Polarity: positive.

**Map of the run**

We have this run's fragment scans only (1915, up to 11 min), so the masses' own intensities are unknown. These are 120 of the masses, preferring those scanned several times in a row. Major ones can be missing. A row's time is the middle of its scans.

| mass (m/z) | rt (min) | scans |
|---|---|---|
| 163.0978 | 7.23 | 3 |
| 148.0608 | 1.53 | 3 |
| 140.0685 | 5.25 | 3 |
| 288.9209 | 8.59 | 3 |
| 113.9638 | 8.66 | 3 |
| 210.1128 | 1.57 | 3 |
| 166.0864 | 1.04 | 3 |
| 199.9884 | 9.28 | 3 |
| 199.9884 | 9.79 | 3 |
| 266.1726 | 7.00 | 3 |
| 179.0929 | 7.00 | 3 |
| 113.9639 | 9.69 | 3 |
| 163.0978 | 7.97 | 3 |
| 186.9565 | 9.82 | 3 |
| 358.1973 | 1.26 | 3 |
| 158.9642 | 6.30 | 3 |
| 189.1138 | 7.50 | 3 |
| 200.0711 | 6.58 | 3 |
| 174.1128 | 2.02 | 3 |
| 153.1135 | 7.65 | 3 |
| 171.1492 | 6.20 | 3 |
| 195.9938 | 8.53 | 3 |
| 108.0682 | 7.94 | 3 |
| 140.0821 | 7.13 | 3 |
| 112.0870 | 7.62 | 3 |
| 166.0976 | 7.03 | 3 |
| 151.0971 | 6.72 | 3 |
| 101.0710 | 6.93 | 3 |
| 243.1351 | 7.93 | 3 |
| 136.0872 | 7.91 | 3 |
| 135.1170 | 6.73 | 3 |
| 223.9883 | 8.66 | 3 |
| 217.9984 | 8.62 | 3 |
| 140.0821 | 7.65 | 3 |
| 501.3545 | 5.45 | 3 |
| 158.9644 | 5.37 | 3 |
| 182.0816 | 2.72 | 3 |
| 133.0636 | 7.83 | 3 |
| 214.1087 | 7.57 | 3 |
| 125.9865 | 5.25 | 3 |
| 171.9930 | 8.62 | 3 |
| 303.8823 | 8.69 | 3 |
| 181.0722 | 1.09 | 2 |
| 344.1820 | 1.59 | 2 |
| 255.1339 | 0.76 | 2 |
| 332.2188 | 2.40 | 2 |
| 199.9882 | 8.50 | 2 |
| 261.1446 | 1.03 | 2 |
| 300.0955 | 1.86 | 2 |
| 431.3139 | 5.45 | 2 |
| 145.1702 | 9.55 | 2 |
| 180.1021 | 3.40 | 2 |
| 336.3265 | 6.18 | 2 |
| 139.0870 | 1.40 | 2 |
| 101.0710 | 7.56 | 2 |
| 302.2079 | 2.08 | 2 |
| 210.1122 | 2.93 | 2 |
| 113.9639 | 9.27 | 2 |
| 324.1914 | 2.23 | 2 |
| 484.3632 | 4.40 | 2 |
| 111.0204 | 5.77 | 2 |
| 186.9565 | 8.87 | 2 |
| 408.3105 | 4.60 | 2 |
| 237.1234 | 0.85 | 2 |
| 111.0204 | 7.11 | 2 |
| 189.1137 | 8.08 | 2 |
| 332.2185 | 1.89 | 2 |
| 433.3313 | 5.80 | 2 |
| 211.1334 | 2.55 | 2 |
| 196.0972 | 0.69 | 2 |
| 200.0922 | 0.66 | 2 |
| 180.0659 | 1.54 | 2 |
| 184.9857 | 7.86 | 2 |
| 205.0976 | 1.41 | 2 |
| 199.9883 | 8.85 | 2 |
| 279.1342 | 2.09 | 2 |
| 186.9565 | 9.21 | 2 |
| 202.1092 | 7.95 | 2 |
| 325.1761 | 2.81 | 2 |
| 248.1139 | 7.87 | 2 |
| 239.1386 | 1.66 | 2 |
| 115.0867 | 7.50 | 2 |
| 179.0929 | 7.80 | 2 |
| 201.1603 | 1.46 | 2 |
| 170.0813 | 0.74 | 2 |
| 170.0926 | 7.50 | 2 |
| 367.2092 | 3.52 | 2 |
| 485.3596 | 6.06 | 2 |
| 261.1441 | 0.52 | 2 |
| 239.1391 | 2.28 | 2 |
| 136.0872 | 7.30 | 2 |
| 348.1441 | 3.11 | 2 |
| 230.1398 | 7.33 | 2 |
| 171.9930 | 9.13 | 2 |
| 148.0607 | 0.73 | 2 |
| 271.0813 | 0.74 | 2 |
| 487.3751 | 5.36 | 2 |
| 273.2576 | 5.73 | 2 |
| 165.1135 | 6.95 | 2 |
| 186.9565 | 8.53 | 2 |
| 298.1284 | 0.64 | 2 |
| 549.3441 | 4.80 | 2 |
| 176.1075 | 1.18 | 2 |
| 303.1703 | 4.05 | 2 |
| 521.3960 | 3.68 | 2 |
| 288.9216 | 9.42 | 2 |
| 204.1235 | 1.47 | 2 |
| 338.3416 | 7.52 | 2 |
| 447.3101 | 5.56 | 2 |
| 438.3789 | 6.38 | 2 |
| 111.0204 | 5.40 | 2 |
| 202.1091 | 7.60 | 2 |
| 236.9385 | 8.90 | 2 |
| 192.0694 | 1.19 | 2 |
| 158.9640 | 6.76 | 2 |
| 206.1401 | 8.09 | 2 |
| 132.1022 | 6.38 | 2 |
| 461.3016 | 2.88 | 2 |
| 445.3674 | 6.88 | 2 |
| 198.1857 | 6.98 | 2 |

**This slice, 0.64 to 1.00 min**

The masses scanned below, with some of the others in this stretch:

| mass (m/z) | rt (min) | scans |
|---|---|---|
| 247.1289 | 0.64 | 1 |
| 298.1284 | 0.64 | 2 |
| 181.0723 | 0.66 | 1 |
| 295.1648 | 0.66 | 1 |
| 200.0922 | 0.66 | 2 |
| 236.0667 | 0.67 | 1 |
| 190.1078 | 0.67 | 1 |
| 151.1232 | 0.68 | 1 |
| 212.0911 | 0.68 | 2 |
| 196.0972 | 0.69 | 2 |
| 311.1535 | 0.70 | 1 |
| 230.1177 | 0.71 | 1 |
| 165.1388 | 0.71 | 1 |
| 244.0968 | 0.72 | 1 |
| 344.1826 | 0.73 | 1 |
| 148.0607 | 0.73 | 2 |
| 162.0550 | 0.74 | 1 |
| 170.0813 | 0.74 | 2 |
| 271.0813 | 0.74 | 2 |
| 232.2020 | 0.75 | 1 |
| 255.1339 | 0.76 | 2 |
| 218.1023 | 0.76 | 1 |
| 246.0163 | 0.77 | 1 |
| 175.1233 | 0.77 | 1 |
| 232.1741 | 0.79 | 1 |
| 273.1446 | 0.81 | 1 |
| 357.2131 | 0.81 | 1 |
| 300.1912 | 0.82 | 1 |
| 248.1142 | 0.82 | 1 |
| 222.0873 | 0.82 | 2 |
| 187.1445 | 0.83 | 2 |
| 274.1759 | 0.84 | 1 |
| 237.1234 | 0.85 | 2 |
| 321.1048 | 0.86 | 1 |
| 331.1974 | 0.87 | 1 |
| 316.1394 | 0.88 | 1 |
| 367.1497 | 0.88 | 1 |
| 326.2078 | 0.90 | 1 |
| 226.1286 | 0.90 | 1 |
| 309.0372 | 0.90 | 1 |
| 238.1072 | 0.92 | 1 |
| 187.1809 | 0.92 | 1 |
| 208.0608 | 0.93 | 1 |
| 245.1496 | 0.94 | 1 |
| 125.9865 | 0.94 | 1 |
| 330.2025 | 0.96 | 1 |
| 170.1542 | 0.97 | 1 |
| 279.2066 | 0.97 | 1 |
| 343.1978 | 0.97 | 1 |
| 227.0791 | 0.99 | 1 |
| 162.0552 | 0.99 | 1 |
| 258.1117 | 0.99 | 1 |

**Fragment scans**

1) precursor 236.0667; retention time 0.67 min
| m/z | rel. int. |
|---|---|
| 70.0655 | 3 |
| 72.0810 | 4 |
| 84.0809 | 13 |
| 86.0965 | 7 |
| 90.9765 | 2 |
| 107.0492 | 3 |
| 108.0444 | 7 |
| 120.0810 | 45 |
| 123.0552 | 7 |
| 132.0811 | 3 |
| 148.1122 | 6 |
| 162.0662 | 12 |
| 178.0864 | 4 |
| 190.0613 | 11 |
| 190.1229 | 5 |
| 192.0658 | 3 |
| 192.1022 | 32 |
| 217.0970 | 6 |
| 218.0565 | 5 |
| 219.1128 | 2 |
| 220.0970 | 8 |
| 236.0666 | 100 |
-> Ion formula probably C10H10N3O4+. Estimated probability 0.73.
Assigned peaks: 107.0492 C7H7O+; 108.0444 C6H6NO+; 120.0810 C8H10N+; 123.0552 C6H7N2O+; 132.0811 C9H10N+; 162.0662 C8H8N3O+ loss of C2H2O3; 190.0613 C9H8N3O2+ loss of CH2O2; 218.0565 C10H8N3O3+ loss of H2O; 236.0666 C10H10N3O4+ precursor

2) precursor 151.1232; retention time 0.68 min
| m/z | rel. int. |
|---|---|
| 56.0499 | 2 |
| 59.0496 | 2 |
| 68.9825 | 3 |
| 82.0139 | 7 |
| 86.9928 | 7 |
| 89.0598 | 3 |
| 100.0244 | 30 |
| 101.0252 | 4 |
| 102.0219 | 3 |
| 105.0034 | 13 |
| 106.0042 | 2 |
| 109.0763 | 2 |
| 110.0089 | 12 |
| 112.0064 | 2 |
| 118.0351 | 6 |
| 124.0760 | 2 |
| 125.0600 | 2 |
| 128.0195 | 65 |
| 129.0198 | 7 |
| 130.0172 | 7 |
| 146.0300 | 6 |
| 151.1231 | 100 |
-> Ion formula probably C9H15N2+. This spectrum alone may not be enough to confirm it. Some main peaks are unassigned, so the spectrum may be mixed.

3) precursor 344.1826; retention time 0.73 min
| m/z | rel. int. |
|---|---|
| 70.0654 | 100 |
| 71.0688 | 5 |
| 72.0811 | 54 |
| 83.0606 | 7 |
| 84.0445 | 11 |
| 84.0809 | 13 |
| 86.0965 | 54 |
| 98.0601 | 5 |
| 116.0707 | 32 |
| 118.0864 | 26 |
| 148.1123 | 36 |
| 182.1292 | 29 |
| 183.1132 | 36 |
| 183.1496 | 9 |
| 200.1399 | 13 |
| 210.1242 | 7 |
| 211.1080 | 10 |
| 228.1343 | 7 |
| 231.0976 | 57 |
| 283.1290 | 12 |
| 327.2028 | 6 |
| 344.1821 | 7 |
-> Likely formula C15H25N3O6 ([M+H]+, ion C15H26N3O6+). Estimated probability 0.94. Class: Polypeptides.
Structure candidates for C15H25N3O6 [M+H]+, most likely first: Ile-Asp-Pro, CCC(C)C(N)C(=O)NC(CC(=O)O)C(=O)N1CCCC1C(=O)O, p=49%; Leu-Asp-Pro, CC(C)CC(N)C(=O)NC(CC(=O)O)C(=O)N1CCCC1C(=O)O, p=11%; something else, p=40%
Assigned peaks: 70.0654 C4H8N+; 72.0811 C4H10N+; 83.0606 C4H7N2+; 84.0445 C4H6NO+; 84.0809 C5H10N+; 86.0965 C5H12N+; 98.0601 C5H8NO+; 116.0707 C5H10NO2+; 118.0864 C5H12NO2+; 148.1123 C10H14N+; 182.1292 C9H16N3O+; 183.1132 C9H15N2O2+; 183.1496 C10H19N2O+; 200.1399 C9H18N3O2+; 210.1242 C10H16N3O2+; 211.1080 C10H15N2O3+; 228.1343 C10H18N3O3+; 231.0976 C9H15N2O5+; 283.1290 C13H19N2O5+ loss of C2H7NO; 344.1821 C15H26N3O6+ precursor

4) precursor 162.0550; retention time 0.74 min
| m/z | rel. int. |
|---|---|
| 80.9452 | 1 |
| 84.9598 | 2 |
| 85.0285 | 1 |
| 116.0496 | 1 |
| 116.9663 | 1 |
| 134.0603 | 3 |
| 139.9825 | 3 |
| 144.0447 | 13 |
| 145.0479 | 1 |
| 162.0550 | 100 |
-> Likely formula C9H7NO2 ([M+H]+, ion C9H8NO2+). Estimated probability 0.99.
Assigned peaks: 85.0285 C4H5O2+ loss of C5H3N; 116.0496 C8H6N+ loss of CH2O2; 134.0603 C8H8NO+ loss of CO; 144.0447 C9H6NO+ loss of H2O; 162.0550 C9H8NO2+ precursor

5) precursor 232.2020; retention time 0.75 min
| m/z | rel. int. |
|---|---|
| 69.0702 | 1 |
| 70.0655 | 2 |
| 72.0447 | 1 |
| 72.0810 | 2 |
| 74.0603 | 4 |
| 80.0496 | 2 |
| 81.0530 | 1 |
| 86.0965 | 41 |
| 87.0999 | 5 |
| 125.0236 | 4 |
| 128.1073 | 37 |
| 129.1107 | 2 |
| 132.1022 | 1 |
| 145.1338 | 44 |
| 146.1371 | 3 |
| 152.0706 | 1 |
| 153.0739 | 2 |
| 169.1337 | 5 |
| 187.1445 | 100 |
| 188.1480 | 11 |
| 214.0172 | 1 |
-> Likely formula C11H22N2O2 ([M+NH4]+, ion C11H26N3O2+). Estimated probability 0.90. Class: Carboxylic acids and derivatives.
Assigned peaks: 74.0603 C3H8NO+; 86.0965 C5H12N+; 128.1073 C7H14NO+; 145.1338 C7H17N2O+ loss of C4H9NO; 169.1337 C9H17N2O+; 187.1445 C9H19N2O2+ loss of C2H7N

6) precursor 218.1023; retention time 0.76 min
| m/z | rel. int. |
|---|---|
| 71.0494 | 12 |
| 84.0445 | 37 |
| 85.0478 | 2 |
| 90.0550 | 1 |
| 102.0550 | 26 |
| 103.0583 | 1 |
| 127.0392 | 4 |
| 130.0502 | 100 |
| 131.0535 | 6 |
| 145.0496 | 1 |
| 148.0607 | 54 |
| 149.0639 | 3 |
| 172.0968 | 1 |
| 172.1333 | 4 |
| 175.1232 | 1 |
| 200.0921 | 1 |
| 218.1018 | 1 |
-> Likely formula C9H15NO5 ([M+H]+, ion C9H16NO5+). Estimated probability 0.99. Class: Carboxylic acids and derivatives.
Structure candidates for C9H15NO5 [M+H]+, most likely first: 2-(butanoylamino)pentanedioic acid, CCCC(=O)NC(CCC(=O)O)C(=O)O, p=44%; something else, p=56%
Assigned peaks: 71.0494 C4H7O+; 84.0445 C4H6NO+; 102.0550 C4H8NO2+; 130.0502 C5H8NO3+ loss of C4H8O2; 148.0607 C5H10NO4+ loss of C4H6O; 218.1018 C9H16NO5+ precursor

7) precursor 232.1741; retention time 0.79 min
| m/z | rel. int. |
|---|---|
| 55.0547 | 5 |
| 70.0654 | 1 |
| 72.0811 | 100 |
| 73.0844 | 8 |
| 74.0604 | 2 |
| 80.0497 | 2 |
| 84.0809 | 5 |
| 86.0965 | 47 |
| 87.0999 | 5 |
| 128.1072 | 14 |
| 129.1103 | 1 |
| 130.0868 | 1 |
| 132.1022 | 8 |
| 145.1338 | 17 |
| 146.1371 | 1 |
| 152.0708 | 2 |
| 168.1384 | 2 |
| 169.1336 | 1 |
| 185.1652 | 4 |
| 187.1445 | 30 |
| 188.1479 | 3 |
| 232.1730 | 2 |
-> [M+H]+ of C11H22N2O3; a weak lead is ValylIsoleucine, CCC(C)C(NC(=O)C(N)C(C)C)C(=O)O or something close to it. Estimated probability 0.51. Class: Carboxylic acids and derivatives. The selected precursor is its M+1 isotope peak.

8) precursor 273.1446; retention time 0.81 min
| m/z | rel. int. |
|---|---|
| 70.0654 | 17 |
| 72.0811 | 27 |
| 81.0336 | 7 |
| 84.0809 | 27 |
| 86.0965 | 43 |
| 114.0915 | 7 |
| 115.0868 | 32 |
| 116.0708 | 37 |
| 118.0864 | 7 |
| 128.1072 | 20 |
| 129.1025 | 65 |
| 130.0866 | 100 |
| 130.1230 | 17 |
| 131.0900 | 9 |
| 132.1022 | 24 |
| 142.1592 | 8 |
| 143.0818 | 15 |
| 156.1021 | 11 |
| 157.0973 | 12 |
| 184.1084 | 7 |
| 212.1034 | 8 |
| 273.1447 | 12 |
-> Likely formula C12H20N2O5 ([M+H]+, ion C12H21N2O5+). Estimated probability 0.93. Class: Carboxylic acids and derivatives.
Assigned peaks: 70.0654 C4H8N+; 72.0811 C4H10N+; 81.0336 C5H5O+; 84.0809 C5H10N+; 86.0965 C5H12N+; 114.0915 C6H12NO+; 115.0868 C5H11N2O+; 116.0708 C5H10NO2+; 118.0864 C5H12NO2+; 128.1072 C7H14NO+; 129.1025 C6H13N2O+; 130.0866 C6H12NO2+; 130.1230 C7H16NO+; 132.1022 C6H14NO2+; 142.1592 C9H20N+; 143.0818 C6H11N2O2+; 156.1021 C8H14NO2+; 157.0973 C7H13N2O2+; 273.1447 C12H21N2O5+ precursor

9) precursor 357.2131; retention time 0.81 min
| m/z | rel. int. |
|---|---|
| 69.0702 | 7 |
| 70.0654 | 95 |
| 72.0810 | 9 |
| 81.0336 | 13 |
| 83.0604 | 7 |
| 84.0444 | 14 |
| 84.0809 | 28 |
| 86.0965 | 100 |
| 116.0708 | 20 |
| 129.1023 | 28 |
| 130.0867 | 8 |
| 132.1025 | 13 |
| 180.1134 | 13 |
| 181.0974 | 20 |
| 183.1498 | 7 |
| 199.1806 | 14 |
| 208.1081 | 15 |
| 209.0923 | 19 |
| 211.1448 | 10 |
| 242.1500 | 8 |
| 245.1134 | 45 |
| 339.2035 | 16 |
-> Likely formula C16H28N4O5 ([M+H]+, ion C16H29N4O5+). Estimated probability 0.98.
Assigned peaks: 69.0702 C5H9+; 70.0654 C4H8N+; 72.0810 C4H10N+; 81.0336 C5H5O+; 83.0604 C4H7N2+; 84.0444 C4H6NO+; 84.0809 C5H10N+; 86.0965 C5H12N+; 116.0708 C5H10NO2+; 129.1023 C6H13N2O+; 130.0867 C6H12NO2+; 132.1025 C6H14NO2+; 180.1134 C9H14N3O+; 181.0974 C9H13N2O2+; 183.1498 C10H19N2O+; 199.1806 C11H23N2O+; 208.1081 C10H14N3O2+; 209.0923 C10H13N2O3+; 211.1448 C11H19N2O2+; 242.1500 C11H20N3O3+; 245.1134 C10H17N2O5+; 339.2035 C16H27N4O4+ loss of H2O

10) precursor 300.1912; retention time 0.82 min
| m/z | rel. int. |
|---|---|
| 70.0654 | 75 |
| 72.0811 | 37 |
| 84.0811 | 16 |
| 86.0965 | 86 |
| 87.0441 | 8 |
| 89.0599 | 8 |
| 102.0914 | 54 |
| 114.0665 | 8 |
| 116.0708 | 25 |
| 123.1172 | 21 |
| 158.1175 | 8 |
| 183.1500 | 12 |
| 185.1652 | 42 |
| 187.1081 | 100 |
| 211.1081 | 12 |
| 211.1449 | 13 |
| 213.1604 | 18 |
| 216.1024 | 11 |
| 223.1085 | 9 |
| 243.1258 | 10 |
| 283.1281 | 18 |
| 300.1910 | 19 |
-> Likely formula C14H25N3O4 ([M+H]+, ion C14H26N3O4+). Estimated probability 0.97.
Structure candidates for C14H25N3O4 [M+H]+, most likely first: Ile-Pro-Ala, CCC(C)C(N)C(=O)N1CCCC1C(=O)NC(C)C(=O)O, p=17%; Leu-Pro-Ala, CC(C)CC(N)C(=O)N1CCCC1C(=O)NC(C)C(=O)O, p=3%; something else, p=80%
Assigned peaks: 70.0654 C4H8N+; 72.0811 C4H10N+; 84.0811 C5H10N+; 86.0965 C5H12N+; 87.0441 C4H7O2+; 102.0914 C5H12NO+; 114.0665 C4H8N3O+; 116.0708 C5H10NO2+; 123.1172 C9H15+; 158.1175 C8H16NO2+; 183.1500 C10H19N2O+; 185.1652 C10H21N2O+; 187.1081 C8H15N2O3+; 211.1081 C10H15N2O3+ loss of C4H11NO; 211.1449 C11H19N2O2+ loss of C3H7NO2; 213.1604 C11H21N2O2+ loss of C3H5NO2; 223.1085 C11H15N2O3+; 300.1910 C14H26N3O4+ precursor

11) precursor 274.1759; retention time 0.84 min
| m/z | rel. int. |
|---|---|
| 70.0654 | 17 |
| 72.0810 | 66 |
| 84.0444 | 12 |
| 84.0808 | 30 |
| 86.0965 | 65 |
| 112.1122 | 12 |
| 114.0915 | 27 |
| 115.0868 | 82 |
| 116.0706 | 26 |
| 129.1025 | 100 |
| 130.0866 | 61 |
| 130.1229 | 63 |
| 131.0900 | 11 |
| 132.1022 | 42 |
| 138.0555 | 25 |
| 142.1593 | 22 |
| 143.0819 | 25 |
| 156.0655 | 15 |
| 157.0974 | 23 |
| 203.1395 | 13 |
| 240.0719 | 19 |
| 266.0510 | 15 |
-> Ion formula probably C12H24N3O4+. Estimated probability 0.82. Class: Carboxylic acids and derivatives.
Structure candidates for C12H23N3O4 [M+H]+, most likely first: Ala-Ala-Leu, CC(C)CC(NC(=O)C(C)NC(=O)C(C)N)C(=O)O, p=6%; Gly-Val-Val, CC(C)C(NC(=O)C(NC(=O)CN)C(C)C)C(=O)O, p=5%; Ala-Ala-Ile, CCC(C)C(NC(=O)C(C)NC(=O)C(C)N)C(=O)O, p=5%; something else, p=84%
Assigned peaks: 70.0654 C4H8N+; 72.0810 C4H10N+; 84.0444 C4H6NO+; 84.0808 C5H10N+; 86.0965 C5H12N+; 112.1122 C7H14N+; 114.0915 C6H12NO+; 115.0868 C5H11N2O+; 116.0706 C5H10NO2+; 129.1025 C6H13N2O+; 130.0866 C6H12NO2+; 130.1229 C7H16NO+; 132.1022 C6H14NO2+; 138.0555 C7H8NO2+; 142.1593 C9H20N+; 143.0819 C6H11N2O2+; 156.0655 C7H10NO3+; 157.0974 C7H13N2O2+; 203.1395 C9H19N2O3+ loss of C3H5NO

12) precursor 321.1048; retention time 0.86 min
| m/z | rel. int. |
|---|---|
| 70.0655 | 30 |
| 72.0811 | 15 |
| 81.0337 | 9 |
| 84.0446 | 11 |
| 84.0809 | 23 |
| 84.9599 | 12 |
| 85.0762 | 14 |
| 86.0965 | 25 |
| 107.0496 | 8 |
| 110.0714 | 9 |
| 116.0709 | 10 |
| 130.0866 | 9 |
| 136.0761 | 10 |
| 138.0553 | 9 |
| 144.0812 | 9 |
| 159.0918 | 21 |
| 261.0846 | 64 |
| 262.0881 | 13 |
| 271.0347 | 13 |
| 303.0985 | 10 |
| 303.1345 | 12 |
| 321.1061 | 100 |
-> Neutral losses: C2H4O2 to 261.0846. Fragments with one fitting formula: 159.0918 C10H11N2+, 144.0812 C10H10N+, 138.0553 C7H8NO2+, 136.0761 C8H10NO+, 130.0866 C6H12NO2+, 116.0709 C5H10NO2+, 110.0714 C5H8N3+, 107.0496 C7H7O+, 86.0965 C5H12N+, 85.0762 C4H9N2+, 84.0809 C5H10N+, 84.0446 C4H6NO+, 81.0337 C5H5O+, 72.0811 C4H10N+, 70.0655 C4H8N+. Often a marker: 159.0918 (tryptophan immonium), 136.0761 (tyrosine immonium), 86.0965 (leucine or isoleucine immonium); isomers are possible.

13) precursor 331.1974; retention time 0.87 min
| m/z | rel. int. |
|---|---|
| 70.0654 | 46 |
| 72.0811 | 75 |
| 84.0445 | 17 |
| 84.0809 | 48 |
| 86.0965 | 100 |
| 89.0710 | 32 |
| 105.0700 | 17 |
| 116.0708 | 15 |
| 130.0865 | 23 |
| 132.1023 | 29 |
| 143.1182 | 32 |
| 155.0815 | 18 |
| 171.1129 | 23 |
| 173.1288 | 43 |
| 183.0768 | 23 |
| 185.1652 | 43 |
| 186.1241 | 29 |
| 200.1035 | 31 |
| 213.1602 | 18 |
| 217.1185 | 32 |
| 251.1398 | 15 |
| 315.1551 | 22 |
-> Ion formula probably C14H27N4O5+. Estimated probability 0.80.
Structure candidates for C14H26N4O5 [M+H]+, most likely first: Ala-Gln-Ile, CCC(C)C(NC(=O)C(CCC(N)=O)NC(=O)C(C)N)C(=O)O, p=20%; CCC(C)C(NC(=O)C(C)NC(=O)C(C)NC(=O)CN)C(=O)O (in silico), p=5%; Gln-Ala-Ile, CCC(C)C(NC(=O)C(C)NC(=O)C(N)CCC(N)=O)C(=O)O, p=5%; something else, p=70%
Assigned peaks: 70.0654 C4H8N+; 72.0811 C4H10N+; 84.0445 C4H6NO+; 84.0809 C5H10N+; 86.0965 C5H12N+; 89.0710 C3H9N2O+; 105.0700 C8H9+; 116.0708 C5H10NO2+; 130.0865 C6H12NO2+; 132.1023 C6H14NO2+; 143.1182 C7H15N2O+; 155.0815 C7H11N2O2+; 171.1129 C8H15N2O2+; 173.1288 C8H17N2O2+; 183.0768 C8H11N2O3+; 185.1652 C10H21N2O+; 186.1241 C8H16N3O2+; 200.1035 C8H14N3O3+; 213.1602 C11H21N2O2+; 217.1185 C9H17N2O4+; 251.1398 C13H19N2O3+

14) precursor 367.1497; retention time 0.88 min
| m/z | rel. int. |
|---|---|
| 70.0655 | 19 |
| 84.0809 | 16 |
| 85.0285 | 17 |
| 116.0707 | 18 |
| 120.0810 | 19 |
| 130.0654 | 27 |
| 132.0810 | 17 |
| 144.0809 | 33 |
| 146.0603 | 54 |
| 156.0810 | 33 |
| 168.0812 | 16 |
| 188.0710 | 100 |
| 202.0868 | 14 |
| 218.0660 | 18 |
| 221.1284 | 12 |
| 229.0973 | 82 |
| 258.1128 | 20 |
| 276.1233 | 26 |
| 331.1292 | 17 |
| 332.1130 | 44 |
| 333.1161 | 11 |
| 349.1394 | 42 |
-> Likely 1-beta-D-Glucopyranosyl-L-tryptophan, NC(Cc1cn(C2OC(CO)C(O)C(O)C2O)c2ccccc12)C(=O)O or a close isomer (C17H22N2O7, [M+H]+). Estimated probability 0.83.
Assigned peaks: 70.0655 C4H8N+; 84.0809 C5H10N+; 85.0285 C4H5O2+; 116.0707 C5H10NO2+; 120.0810 C8H10N+; 130.0654 C9H8N+; 132.0810 C9H10N+; 144.0809 C10H10N+; 146.0603 C9H8NO+; 156.0810 C11H10N+; 168.0812 C12H10N+; 188.0710 C11H10NO2+; 202.0868 C12H12NO2+; 218.0660 C8H12NO6+; 221.1284 C12H17N2O2+; 229.0973 C13H13N2O2+; 258.1128 C15H16NO3+; 276.1233 C15H18NO4+ loss of C2H5NO3; 331.1292 C17H19N2O5+ loss of 2 H2O; 332.1130 C17H18NO6+ loss of H2O + NH3; 349.1394 C17H21N2O6+ loss of H2O

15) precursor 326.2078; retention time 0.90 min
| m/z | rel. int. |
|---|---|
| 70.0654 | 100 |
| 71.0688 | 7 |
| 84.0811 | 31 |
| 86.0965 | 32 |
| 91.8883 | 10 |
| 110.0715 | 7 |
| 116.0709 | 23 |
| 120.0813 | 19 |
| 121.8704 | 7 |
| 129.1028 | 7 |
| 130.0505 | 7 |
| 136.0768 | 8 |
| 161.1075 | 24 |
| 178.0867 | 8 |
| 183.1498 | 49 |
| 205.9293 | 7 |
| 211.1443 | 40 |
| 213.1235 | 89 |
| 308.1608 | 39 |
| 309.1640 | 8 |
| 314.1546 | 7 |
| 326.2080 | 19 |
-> [M+H]+ of C16H27N3O4; a weak lead is Ile-Pro-Pro, CCC(C)C(N)C(=O)N1CCCC1C(=O)N1CCCC1C(=O)O or something close to it. Estimated probability 0.54. Class: Polypeptides.
Assigned peaks: 70.0654 C4H8N+; 84.0811 C5H10N+; 86.0965 C5H12N+; 110.0715 C5H8N3+; 116.0709 C5H10NO2+; 120.0813 C8H10N+; 129.1028 C6H13N2O+; 130.0505 C5H8NO3+; 136.0768 C8H10NO+; 161.1075 C10H13N2+; 178.0867 C10H12NO2+; 183.1498 C10H19N2O+; 211.1443 C11H19N2O2+; 213.1235 C10H17N2O3+; 326.2080 C16H28N3O4+ precursor

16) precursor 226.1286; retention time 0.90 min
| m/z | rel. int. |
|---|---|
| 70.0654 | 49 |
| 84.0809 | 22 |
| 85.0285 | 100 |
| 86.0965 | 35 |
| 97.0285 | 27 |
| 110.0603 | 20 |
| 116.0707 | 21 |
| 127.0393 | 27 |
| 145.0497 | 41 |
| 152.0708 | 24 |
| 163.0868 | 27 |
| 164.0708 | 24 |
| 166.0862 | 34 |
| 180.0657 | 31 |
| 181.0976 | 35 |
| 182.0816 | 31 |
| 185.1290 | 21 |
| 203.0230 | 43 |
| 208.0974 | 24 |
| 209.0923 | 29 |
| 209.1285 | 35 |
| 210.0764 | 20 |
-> Ion formula probably C8H20NO6+.

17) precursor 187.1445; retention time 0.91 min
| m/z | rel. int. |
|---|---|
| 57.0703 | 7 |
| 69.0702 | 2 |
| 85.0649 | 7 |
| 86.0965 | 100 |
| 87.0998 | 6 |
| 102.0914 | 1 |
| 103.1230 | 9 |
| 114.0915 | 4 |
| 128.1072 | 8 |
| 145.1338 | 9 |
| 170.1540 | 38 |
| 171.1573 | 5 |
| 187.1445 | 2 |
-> [M+H]+ of C9H18N2O2; a weak lead is N-(5-acetamidopentyl)acetamide, CC(=O)NCCCCCNC(C)=O or something close to it. Estimated probability 0.67. Class: Carboxylic acids and derivatives.
Structure candidates for C9H18N2O2 [M+H]+, most likely first: N-(5-acetamidopentyl)acetamide, CC(=O)NCCCCCNC(C)=O, p=49%; something else, p=51%
Assigned peaks: 57.0703 C4H9+; 85.0649 C5H9O+; 86.0965 C5H12N+; 103.1230 C5H15N2+ loss of C4H4O2; 114.0915 C6H12NO+ loss of C3H7NO; 128.1072 C7H14NO+ loss of C2H5NO; 145.1338 C7H17N2O+ loss of C2H2O; 187.1445 C9H19N2O2+ precursor

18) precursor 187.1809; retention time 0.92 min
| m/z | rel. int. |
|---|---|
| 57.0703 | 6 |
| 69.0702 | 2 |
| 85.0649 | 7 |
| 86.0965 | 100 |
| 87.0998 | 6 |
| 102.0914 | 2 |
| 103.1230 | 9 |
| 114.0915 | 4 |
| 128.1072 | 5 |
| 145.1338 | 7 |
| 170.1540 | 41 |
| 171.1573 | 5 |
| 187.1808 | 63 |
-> Likely formula C10H22N2O ([M+H]+, ion C10H23N2O+). Estimated probability 0.99.
Structure candidates for C10H22N2O [M+H]+, most likely first: C5:0 Cadaverine, CCCCC(=O)NCCCCCN (in silico), p=6%; N-(5-aminopentyl)-3-methylbutanamide, CC(C)CC(=O)NCCCCCN (in silico), p=5%; something else, p=89%
Assigned peaks: 57.0703 C4H9+; 85.0649 C5H9O+; 86.0965 C5H12N+; 103.1230 C5H15N2+ loss of C5H8O; 114.0915 C6H12NO+ loss of C4H11N; 128.1072 C7H14NO+ loss of C3H9N; 145.1338 C7H17N2O+ loss of C3H6; 170.1540 C10H20NO+ loss of NH3; 187.1808 C10H23N2O+ precursor

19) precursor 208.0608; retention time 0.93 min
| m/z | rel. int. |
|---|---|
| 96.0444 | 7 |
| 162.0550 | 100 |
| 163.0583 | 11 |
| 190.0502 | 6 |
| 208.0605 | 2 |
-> Likely formula C10H9NO4 ([M+H]+, ion C10H10NO4+). Estimated probability 0.96.
Structure candidates for C10H9NO4 [M+H]+, most likely first: 2-(6-hydroxy-2-oxo-1,3-dihydroindol-3-yl)acetic acid, O=C(O)CC1C(=O)Nc2cc(O)ccc21, p=8%; 2-(7-hydroxy-2-oxo-1,3-dihydroindol-3-yl)acetic acid, O=C(O)CC1C(=O)Nc2c(O)cccc21, p=7%; 2-(5-hydroxy-2-oxo-1,3-dihydroindol-3-yl)acetic acid, O=C(O)CC1C(=O)Nc2ccc(O)cc21 (in silico), p=5%; something else, p=80%
Assigned peaks: 96.0444 C5H6NO+; 162.0550 C9H8NO2+ loss of CH2O2; 190.0502 C10H8NO3+ loss of H2O; 208.0605 C10H10NO4+ precursor

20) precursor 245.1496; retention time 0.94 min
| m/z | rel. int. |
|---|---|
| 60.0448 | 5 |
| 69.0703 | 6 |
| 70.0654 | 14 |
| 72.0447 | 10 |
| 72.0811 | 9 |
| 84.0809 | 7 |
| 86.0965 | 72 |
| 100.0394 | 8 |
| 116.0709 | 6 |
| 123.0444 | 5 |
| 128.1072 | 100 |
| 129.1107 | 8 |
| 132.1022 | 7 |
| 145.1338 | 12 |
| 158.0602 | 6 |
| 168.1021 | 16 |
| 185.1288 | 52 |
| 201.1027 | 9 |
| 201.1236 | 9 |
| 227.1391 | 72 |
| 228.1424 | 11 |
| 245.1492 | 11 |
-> Likely formula C11H20N2O4 ([M+H]+, ion C11H21N2O4+). Estimated probability 0.97. Class: Fatty Acyls.
Structure candidates for C11H20N2O4 [M+H]+, most likely first: CC(=O)NCCCCCNC(=O)CCC(=O)O (in silico), p=22%; something else, p=78%
Assigned peaks: 60.0448 C2H6NO+; 69.0703 C5H9+; 70.0654 C4H8N+; 72.0447 C3H6NO+; 72.0811 C4H10N+; 84.0809 C5H10N+; 86.0965 C5H12N+; 100.0394 C4H6NO2+; 116.0709 C5H10NO2+; 123.0444 C7H7O2+; 128.1072 C7H14NO+; 132.1022 C6H14NO2+; 145.1338 C7H17N2O+; 168.1021 C9H14NO2+ loss of C2H7NO2; 185.1288 C9H17N2O2+ loss of C2H4O2; 201.1236 C9H17N2O3+ loss of C2H4O; 227.1391 C11H19N2O3+ loss of H2O; 245.1492 C11H21N2O4+ precursor

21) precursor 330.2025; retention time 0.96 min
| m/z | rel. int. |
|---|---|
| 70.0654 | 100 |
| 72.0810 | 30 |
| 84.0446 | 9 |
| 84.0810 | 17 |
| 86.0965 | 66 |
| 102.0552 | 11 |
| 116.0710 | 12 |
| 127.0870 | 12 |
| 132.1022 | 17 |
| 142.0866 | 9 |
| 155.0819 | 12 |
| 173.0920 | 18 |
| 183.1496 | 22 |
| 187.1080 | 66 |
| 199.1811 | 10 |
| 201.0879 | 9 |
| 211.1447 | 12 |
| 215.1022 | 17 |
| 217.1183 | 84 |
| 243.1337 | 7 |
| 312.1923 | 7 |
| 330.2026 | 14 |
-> Likely formula C15H27N3O5 ([M+H]+, ion C15H28N3O5+). Estimated probability 0.95.
Structure candidates for C15H27N3O5 [M+H]+, most likely first: Ile-Pro-Thr, CCC(C)C(N)C(=O)N1CCCC1C(=O)NC(C(=O)O)C(C)O, p=9%; Leu-Pro-Thr, CC(C)CC(N)C(=O)N1CCCC1C(=O)NC(C(=O)O)C(C)O, p=6%; something else, p=85%
Assigned peaks: 70.0654 C4H8N+; 72.0810 C4H10N+; 84.0446 C4H6NO+; 84.0810 C5H10N+; 86.0965 C5H12N+; 102.0552 C4H8NO2+; 116.0710 C5H10NO2+; 127.0870 C6H11N2O+; 132.1022 C6H14NO2+; 142.0866 C7H12NO2+; 155.0819 C7H11N2O2+; 173.0920 C7H13N2O3+; 183.1496 C10H19N2O+; 187.1080 C8H15N2O3+; 199.1811 C11H23N2O+; 201.0879 C8H13N2O4+; 211.1447 C11H19N2O2+; 215.1022 C9H15N2O4+; 217.1183 C9H17N2O4+; 243.1337 C11H19N2O4+ loss of C4H9NO; 312.1923 C15H26N3O4+ loss of H2O; 330.2026 C15H28N3O5+ precursor

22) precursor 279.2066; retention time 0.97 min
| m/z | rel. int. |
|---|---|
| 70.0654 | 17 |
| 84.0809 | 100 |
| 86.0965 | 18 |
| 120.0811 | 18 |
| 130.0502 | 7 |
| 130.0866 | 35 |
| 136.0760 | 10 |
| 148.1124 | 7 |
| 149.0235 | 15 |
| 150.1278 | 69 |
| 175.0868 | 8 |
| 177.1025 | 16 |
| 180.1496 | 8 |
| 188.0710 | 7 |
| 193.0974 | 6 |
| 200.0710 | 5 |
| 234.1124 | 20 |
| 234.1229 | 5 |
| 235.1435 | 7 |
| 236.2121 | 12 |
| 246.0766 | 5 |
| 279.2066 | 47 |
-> Ion formula probably C16H27N2O2+. Estimated probability 0.84.
Assigned peaks: 70.0654 C4H8N+; 84.0809 C5H10N+; 86.0965 C5H12N+; 120.0811 C8H10N+; 130.0866 C6H12NO2+; 136.0760 C8H10NO+; 148.1124 C10H14N+; 150.1278 C10H16N+; 177.1025 C10H13N2O+; 193.0974 C10H13N2O2+ loss of C6H14; 235.1435 C13H19N2O2+ loss of C3H8; 279.2066 C16H27N2O2+ precursor

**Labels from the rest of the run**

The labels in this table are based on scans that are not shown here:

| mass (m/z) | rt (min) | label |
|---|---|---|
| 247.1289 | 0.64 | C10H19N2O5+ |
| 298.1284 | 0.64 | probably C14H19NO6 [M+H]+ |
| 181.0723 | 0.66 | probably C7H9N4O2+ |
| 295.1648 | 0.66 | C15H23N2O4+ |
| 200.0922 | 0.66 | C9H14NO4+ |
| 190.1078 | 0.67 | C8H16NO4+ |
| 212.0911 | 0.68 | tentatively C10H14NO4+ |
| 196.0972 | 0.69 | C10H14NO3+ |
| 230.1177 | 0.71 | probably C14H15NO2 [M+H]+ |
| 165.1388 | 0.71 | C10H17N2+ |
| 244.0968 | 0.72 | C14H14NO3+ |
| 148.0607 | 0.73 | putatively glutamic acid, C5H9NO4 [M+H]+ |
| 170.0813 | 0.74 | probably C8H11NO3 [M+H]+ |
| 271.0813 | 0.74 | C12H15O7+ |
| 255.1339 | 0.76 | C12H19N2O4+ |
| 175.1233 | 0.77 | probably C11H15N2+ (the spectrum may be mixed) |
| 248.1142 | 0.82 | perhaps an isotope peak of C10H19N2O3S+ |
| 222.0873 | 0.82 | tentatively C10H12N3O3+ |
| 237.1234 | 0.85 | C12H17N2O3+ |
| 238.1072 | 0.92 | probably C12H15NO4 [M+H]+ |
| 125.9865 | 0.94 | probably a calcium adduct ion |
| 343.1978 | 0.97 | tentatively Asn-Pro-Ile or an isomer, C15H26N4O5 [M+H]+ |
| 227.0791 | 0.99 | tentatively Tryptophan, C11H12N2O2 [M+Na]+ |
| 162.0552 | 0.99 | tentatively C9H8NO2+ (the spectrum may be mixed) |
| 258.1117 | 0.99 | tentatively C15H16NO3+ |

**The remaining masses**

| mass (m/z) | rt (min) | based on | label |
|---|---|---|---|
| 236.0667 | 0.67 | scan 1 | tentatively C10H10N3O4+ |
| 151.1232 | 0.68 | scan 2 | tentatively C9H15N2+ (the spectrum may be mixed) |
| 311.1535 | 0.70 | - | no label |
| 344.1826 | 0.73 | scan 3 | probably C15H25N3O6 [M+H]+ |
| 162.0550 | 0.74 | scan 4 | probably C9H7NO2 [M+H]+ |
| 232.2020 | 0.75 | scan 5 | probably C11H22N2O2 [M+NH4]+ |
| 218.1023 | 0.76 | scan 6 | probably C9H15NO5 [M+H]+ |
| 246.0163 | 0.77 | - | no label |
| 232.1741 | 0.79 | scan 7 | perhaps an isotope peak of C11H23N2O3+ |
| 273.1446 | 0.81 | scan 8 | probably C12H20N2O5 [M+H]+ |
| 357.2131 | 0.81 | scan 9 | probably C16H28N4O5 [M+H]+ |
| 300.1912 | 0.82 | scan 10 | probably C14H25N3O4 [M+H]+ |
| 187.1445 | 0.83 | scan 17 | tentatively N-(5-acetamidopentyl)acetamide or an isomer, C9H18N2O2 [M+H]+ |
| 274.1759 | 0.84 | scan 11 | tentatively C12H24N3O4+ |
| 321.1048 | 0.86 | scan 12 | no label |
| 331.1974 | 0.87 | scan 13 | tentatively C14H27N4O5+ |
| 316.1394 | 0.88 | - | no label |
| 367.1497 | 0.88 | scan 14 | likely 1-beta-D-Glucopyranosyl-L-tryptophan or an isomer, C17H22N2O7 [M+H]+ |
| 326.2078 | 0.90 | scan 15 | tentatively Ile-Pro-Pro or an isomer, C16H27N3O4 [M+H]+ |
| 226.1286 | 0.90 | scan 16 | tentatively C8H20NO6+ |
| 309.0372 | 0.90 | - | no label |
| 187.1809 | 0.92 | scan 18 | probably C10H22N2O [M+H]+ |
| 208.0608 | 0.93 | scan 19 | probably C10H9NO4 [M+H]+ |
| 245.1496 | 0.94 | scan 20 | probably C11H20N2O4 [M+H]+ |
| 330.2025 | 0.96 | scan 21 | probably C15H27N3O5 [M+H]+ |
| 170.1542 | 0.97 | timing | probably [M+H-NH3]+ of the molecule that gives 187.1809 (C10H22N2O) |
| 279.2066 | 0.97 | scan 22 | tentatively C16H27N2O2+ |

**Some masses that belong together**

- At 0.92 min, 2 masses probably come from one molecule, C10H22N2O: 187.1809 [M+H]+ and 170.1542 [M+H-NH3]+.